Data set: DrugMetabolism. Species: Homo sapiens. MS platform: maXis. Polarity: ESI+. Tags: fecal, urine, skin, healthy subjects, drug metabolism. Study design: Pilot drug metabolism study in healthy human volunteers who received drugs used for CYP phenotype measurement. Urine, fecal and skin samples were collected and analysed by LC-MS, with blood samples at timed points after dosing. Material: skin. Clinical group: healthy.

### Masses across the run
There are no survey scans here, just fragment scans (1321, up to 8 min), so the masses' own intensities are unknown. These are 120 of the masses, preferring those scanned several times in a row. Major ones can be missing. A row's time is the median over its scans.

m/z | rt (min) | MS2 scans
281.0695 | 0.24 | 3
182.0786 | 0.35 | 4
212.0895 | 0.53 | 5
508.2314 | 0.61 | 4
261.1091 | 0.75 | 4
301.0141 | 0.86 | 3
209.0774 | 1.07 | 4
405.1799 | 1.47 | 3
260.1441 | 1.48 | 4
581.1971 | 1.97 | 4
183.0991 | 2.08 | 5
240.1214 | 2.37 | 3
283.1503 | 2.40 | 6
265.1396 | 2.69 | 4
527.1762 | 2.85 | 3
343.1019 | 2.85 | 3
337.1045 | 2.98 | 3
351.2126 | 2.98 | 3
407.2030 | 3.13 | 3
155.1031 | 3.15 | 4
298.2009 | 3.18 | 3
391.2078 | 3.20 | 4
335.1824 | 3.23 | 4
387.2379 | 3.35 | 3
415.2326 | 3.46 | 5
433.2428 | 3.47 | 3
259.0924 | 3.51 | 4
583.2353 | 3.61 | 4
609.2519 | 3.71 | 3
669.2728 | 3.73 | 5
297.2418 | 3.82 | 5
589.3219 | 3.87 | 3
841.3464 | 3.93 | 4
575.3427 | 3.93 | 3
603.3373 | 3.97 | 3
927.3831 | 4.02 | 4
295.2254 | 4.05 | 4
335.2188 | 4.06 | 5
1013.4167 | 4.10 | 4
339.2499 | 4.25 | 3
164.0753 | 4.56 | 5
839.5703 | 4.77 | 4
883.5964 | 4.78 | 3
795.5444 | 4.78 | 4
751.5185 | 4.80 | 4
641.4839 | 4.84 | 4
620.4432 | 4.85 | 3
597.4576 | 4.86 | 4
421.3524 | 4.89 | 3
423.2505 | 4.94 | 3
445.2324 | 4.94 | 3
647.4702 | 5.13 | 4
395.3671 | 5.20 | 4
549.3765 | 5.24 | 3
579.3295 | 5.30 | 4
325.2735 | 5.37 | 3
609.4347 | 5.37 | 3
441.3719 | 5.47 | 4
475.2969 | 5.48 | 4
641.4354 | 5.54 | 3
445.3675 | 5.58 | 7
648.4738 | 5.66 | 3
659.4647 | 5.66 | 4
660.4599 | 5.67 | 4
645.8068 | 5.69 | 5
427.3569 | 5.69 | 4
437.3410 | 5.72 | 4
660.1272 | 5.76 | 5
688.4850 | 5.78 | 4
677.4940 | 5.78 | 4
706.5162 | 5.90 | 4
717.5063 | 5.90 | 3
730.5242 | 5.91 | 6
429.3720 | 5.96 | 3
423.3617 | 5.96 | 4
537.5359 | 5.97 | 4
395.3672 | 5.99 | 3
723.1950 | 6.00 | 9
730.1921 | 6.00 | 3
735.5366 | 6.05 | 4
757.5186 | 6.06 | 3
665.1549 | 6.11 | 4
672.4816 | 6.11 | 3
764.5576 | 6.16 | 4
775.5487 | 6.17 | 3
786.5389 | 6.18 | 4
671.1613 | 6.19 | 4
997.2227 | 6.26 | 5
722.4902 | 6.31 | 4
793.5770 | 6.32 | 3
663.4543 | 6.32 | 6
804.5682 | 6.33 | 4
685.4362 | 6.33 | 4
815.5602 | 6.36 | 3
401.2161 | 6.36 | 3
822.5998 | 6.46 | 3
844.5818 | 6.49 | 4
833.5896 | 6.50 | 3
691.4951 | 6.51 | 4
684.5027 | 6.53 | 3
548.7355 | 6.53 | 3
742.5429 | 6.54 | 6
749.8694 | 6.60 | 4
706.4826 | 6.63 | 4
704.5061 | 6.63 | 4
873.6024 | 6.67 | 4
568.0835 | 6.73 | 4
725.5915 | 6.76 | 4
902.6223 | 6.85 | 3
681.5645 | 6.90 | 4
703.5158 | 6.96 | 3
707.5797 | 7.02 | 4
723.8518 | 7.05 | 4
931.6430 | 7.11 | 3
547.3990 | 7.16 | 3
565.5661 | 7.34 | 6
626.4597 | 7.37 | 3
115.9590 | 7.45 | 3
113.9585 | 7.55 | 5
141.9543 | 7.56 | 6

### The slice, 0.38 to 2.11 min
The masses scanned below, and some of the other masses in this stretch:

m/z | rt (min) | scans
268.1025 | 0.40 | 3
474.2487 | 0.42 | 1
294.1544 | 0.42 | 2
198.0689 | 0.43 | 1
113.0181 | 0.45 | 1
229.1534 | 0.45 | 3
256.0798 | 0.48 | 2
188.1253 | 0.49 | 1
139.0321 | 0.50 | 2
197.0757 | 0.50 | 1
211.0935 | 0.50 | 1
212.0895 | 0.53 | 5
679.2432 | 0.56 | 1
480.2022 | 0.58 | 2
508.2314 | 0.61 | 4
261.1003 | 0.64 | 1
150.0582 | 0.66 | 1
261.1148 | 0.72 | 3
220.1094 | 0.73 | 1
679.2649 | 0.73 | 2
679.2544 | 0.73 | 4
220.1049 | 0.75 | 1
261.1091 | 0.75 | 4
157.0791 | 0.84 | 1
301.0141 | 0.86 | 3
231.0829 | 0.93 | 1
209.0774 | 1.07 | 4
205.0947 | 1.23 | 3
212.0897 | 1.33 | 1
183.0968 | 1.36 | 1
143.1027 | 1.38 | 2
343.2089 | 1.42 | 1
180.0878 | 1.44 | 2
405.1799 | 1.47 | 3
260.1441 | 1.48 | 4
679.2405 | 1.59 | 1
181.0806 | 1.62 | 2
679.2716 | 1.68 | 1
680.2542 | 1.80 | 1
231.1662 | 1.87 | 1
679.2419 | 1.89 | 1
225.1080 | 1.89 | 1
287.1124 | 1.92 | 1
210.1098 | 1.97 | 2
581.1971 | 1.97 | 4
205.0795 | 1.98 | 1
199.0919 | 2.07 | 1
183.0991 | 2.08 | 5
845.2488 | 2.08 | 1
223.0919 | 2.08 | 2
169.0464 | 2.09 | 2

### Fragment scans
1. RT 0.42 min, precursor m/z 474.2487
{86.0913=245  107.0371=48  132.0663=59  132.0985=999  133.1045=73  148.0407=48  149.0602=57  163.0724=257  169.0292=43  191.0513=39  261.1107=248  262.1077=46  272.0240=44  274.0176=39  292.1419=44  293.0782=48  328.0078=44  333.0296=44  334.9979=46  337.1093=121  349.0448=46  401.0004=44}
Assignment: Tentative composition C26H36NO7+.

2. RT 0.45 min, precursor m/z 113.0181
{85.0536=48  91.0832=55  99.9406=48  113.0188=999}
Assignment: Likely inorganic or metal-containing ion. This scan alone may not settle the call. Confidence 0.58.

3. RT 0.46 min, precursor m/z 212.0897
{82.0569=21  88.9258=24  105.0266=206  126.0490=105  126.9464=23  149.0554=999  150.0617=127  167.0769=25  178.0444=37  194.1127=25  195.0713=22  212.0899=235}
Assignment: Ion C10H14NO4+, likely [M+NH4]+ of C10H10O4; structure open. Some main peaks are unassigned, so the spectrum may be mixed.

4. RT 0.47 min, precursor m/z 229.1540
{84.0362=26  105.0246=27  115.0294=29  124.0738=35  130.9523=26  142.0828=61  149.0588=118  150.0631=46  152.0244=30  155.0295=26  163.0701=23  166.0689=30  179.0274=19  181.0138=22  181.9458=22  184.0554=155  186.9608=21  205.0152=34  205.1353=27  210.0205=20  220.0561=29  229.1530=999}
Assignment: Tentative composition C11H21N2O3+. This spectrum alone may not be enough to confirm it.

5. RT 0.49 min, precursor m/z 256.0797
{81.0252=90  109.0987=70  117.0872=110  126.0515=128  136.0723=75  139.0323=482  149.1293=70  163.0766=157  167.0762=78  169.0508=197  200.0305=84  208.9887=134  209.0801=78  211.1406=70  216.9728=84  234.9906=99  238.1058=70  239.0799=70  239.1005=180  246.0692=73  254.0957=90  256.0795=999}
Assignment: Tentative composition C11H14NO6+. This scan alone may not settle the call.

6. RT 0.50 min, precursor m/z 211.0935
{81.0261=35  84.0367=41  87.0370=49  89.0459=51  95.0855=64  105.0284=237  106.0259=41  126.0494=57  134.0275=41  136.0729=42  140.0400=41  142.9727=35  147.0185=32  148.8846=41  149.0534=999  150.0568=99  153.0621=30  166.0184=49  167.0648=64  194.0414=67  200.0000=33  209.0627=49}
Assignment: Tentative composition C9H16NaO4+. This scan alone may not settle the call. Some main peaks are unassigned, so the spectrum may be mixed.

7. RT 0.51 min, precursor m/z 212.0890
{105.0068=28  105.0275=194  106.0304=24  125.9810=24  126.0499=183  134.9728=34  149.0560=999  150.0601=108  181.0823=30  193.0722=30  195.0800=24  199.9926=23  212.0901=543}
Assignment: Ion C10H14NO4+, likely [M+NH4]+ of C10H10O4; structure open. Some main peaks are unassigned, so the spectrum may be mixed.

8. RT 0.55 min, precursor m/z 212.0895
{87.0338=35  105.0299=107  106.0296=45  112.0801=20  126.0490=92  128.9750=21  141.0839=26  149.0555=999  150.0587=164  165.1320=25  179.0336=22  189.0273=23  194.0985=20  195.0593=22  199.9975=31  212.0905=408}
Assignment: Ion C10H14NO4+, likely [M+NH4]+ of C10H10O4; structure open. Some main peaks are unassigned, so the spectrum may be mixed.

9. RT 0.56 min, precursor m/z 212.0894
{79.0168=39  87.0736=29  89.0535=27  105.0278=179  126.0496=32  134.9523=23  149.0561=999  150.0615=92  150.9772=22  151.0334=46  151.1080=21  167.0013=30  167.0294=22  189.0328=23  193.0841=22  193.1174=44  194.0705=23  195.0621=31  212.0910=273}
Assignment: Ion C10H14NO4+, likely [M+NH4]+ of C10H10O4; structure open. Some main peaks are unassigned, so the spectrum may be mixed.

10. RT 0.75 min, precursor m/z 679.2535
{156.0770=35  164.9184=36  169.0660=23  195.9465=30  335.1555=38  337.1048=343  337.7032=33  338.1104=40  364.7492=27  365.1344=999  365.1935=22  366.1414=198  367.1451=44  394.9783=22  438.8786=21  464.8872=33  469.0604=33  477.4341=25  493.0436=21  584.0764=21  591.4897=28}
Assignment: Unassigned.

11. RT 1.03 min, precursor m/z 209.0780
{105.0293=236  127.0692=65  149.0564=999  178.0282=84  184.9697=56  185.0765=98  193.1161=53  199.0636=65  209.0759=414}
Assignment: Tentative composition C9H14NaO4+. This scan alone may not settle the call. Confidence 0.77.
Fragment ions:
105.0293: C5H6NaO+
149.0564: C7H10NaO2+ (C2H4O2 lost)
209.0759: precursor

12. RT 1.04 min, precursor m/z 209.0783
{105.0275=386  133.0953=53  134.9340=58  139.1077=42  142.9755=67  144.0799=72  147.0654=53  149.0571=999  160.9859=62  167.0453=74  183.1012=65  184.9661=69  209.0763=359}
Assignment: Tentative composition C9H14NaO4+. This scan alone may not settle the call. Confidence 0.77.
Fragment ions:
147.0654: C6H11O4+ (C3H3Na lost)
149.0571: C7H10NaO2+ (C2H4O2 lost)
209.0763: precursor

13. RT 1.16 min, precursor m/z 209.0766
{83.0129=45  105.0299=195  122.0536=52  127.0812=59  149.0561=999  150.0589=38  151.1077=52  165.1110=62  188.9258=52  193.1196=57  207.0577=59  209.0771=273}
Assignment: Tentative composition C9H14NaO4+. This scan alone may not settle the call. Confidence 0.74.
Fragment ions:
83.0129: C4H3O2+
105.0299: C5H6NaO+
149.0561: C7H10NaO2+ (C2H4O2 lost)
209.0771: precursor

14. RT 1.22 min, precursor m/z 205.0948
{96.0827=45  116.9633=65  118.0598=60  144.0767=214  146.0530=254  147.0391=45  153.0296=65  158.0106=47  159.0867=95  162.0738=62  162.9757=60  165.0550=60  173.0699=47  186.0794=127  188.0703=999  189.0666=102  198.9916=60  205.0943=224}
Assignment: [M+H]+ of C11H12N2O2, probably Tryptophan, NC(Cc1c[nH]c2ccccc12)C(=O)O. Confidence 0.89. Likely class: Indoles and derivatives.
Fragment ions:
173.0699: C10H9N2O+ (CH4O lost)
188.0703: C11H10NO2+ (NH3 lost)
189.0666: C10H9N2O2+ (CH4 lost)
205.0943: precursor
Chance of each structure for C11H12N2O2 [M+H]+:
Tryptophan, NC(Cc1c[nH]c2ccccc12)C(=O)O: 89%
other: 11%

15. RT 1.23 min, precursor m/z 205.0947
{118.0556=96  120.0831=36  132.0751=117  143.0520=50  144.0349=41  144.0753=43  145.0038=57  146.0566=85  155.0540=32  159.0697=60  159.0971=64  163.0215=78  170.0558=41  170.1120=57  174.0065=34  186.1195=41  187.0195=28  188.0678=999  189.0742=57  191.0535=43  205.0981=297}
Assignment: [M+H]+ of C11H12N2O2, probably Tryptophan, NC(Cc1c[nH]c2ccccc12)C(=O)O. This scan alone may not settle the call. Confidence 0.87.
Fragment ions:
188.0678: C11H10NO2+ (NH3 lost)
205.0981: precursor
Chance of each structure for C11H12N2O2 [M+H]+:
Tryptophan, NC(Cc1c[nH]c2ccccc12)C(=O)O: 87%
other: 13%

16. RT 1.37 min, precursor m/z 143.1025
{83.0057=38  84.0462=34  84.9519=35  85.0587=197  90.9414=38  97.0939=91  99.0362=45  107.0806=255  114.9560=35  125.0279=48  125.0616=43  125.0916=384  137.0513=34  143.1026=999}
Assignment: Tentative composition C6H16NaO2+. Another ion of the same compound would help confirm this.

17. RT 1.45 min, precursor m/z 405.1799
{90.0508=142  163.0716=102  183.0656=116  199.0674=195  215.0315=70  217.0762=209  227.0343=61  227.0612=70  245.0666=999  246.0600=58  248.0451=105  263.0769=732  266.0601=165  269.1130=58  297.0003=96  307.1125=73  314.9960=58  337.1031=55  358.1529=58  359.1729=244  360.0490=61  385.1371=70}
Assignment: Tentative composition C24H25N2O4+. This scan alone may not settle the call. Confidence 0.79.
Fragment ions:
163.0716: C5H11N2O4+
183.0656: C9H11O4+
215.0315: C12H7O4+
217.0762: C15H9N2+
227.0343: C13H7O4+
307.1125: C23H15O+
359.1729: C23H23N2O2+ (CH2O2 lost)

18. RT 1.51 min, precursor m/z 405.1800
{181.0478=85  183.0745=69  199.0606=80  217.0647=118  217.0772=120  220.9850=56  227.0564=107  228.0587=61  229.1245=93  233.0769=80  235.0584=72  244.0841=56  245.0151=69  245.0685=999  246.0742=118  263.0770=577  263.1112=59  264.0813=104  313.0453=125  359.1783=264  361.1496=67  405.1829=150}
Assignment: Tentative composition C24H25N2O4+. This scan alone may not settle the call. Confidence 0.78.
Fragment ions:
181.0478: C9H9O4+
183.0745: C8H11N2O3+
217.0647: C16H9O+
217.0772: C15H9N2+
245.0685: C16H9N2O+
361.1496: C22H21N2O3+ (C2H4O lost)
405.1829: precursor

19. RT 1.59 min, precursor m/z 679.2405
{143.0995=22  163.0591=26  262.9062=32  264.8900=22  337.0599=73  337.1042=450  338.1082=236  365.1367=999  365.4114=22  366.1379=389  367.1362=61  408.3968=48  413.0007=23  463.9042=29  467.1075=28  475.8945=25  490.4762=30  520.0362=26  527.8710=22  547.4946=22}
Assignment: Tentative composition C35H35N8O5S+. This scan alone may not settle the call. Confidence 0.64.
Chance of each structure for C35H34N8O5S [M+H]+:
[C-]#[N+]C(=Cc1cc2c(s1)-c1ccc(N(C)CCOC(=O)NCc3ccc(COc4nc(N)nc5nc[nH]c45)cc3)cc1C2(C)C)C(=O)OC: 9%
COC(=O)C(C#N)=Cc1cc2c(s1)-c1ccc(N(C)CCOC(=O)NCc3ccc(COc4nc(N)nc5nc[nH]c45)cc3)cc1C2(C)C: 4%
other: 87%

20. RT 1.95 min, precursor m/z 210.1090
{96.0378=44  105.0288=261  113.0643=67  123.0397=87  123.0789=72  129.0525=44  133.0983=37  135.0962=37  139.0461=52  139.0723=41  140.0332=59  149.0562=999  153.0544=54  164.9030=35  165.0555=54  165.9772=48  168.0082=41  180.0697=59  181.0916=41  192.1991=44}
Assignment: Tentative composition C9H17NNaO3+. This scan alone may not settle the call. Confidence 0.73.
Fragment ions:
123.0397: C5H8NaO2+ (C4H9NO lost)
139.0723: C6H12NaO2+ (C3H5NO lost)
149.0562: C7H10NaO2+ (C2H7NO lost)

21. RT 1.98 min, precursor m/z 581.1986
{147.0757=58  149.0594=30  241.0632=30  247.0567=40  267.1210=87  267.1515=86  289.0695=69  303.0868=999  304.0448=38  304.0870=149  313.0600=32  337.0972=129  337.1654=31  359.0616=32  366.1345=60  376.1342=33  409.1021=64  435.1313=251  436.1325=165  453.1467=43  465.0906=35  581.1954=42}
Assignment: Tentative formulas, best first: C26H33N2O13+, score 0.08.

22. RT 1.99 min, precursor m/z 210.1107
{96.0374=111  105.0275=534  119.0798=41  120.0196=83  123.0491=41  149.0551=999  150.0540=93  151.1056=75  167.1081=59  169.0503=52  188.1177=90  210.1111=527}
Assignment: Tentative composition C11H16NO3+. This scan alone may not settle the call. Some main peaks are unassigned, so the spectrum may be mixed.

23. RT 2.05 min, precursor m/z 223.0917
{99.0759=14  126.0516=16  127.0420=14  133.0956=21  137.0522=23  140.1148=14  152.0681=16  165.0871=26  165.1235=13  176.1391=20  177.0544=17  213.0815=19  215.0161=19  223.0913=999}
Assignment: Tentative composition C10H16NaO4+. This scan alone may not settle the call.

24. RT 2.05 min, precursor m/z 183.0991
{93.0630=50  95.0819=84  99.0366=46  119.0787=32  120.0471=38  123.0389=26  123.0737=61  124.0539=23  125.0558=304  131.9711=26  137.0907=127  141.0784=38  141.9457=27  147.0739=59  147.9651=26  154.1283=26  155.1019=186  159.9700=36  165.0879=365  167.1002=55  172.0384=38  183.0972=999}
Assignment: Losses from the precursor: H2O to 165.0879.

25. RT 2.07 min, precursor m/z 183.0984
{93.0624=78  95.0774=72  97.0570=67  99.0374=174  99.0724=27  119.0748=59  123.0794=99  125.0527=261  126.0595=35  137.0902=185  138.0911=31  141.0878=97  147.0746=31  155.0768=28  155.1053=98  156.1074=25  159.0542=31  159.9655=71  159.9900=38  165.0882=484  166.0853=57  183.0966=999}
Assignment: Tentative composition C8H16NaO3+. Another ion of the same compound would help confirm this.

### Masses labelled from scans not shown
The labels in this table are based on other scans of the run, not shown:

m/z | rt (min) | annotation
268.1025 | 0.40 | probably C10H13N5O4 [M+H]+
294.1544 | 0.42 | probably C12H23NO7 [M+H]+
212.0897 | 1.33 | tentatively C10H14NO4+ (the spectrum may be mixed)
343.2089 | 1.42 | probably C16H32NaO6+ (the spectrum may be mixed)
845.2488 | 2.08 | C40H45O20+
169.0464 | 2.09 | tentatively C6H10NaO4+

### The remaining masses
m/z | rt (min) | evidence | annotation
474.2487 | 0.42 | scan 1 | tentatively C26H36NO7+
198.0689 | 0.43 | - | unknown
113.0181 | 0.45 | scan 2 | probably an inorganic or metal-containing ion
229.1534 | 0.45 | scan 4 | tentatively C11H21N2O3+
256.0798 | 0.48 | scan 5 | tentatively C11H14NO6+
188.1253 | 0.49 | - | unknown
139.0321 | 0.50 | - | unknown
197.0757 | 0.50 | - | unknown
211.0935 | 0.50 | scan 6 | tentatively C9H16NaO4+ (the spectrum may be mixed)
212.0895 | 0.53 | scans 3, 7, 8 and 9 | probably C10H10O4 [M+NH4]+ (the spectrum may be mixed)
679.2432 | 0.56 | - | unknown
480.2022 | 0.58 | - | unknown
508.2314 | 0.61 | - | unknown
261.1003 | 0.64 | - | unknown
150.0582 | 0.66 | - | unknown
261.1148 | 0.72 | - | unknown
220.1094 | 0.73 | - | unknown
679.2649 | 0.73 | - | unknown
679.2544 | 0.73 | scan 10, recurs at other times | unknown (perhaps background, or a peak's tail)
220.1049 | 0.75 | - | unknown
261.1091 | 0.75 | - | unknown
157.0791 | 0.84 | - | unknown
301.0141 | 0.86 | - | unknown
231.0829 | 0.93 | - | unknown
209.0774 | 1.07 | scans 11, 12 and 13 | tentatively C9H14NaO4+
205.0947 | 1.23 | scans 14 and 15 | likely Tryptophan, C11H12N2O2 [M+H]+
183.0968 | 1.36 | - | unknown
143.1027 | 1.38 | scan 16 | tentatively C6H16NaO2+
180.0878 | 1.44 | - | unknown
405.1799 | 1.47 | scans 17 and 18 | tentatively C24H25N2O4+
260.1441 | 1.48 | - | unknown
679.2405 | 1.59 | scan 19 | tentatively C35H35N8O5S+
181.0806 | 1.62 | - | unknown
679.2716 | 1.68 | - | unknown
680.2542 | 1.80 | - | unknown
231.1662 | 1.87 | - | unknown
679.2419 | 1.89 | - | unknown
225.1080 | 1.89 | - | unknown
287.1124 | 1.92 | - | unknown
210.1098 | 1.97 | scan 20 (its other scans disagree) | tentatively C9H17NNaO3+
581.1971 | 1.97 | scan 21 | unknown
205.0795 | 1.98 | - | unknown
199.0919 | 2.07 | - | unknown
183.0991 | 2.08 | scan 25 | tentatively C8H16NaO3+
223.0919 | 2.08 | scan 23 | tentatively C10H16NaO4+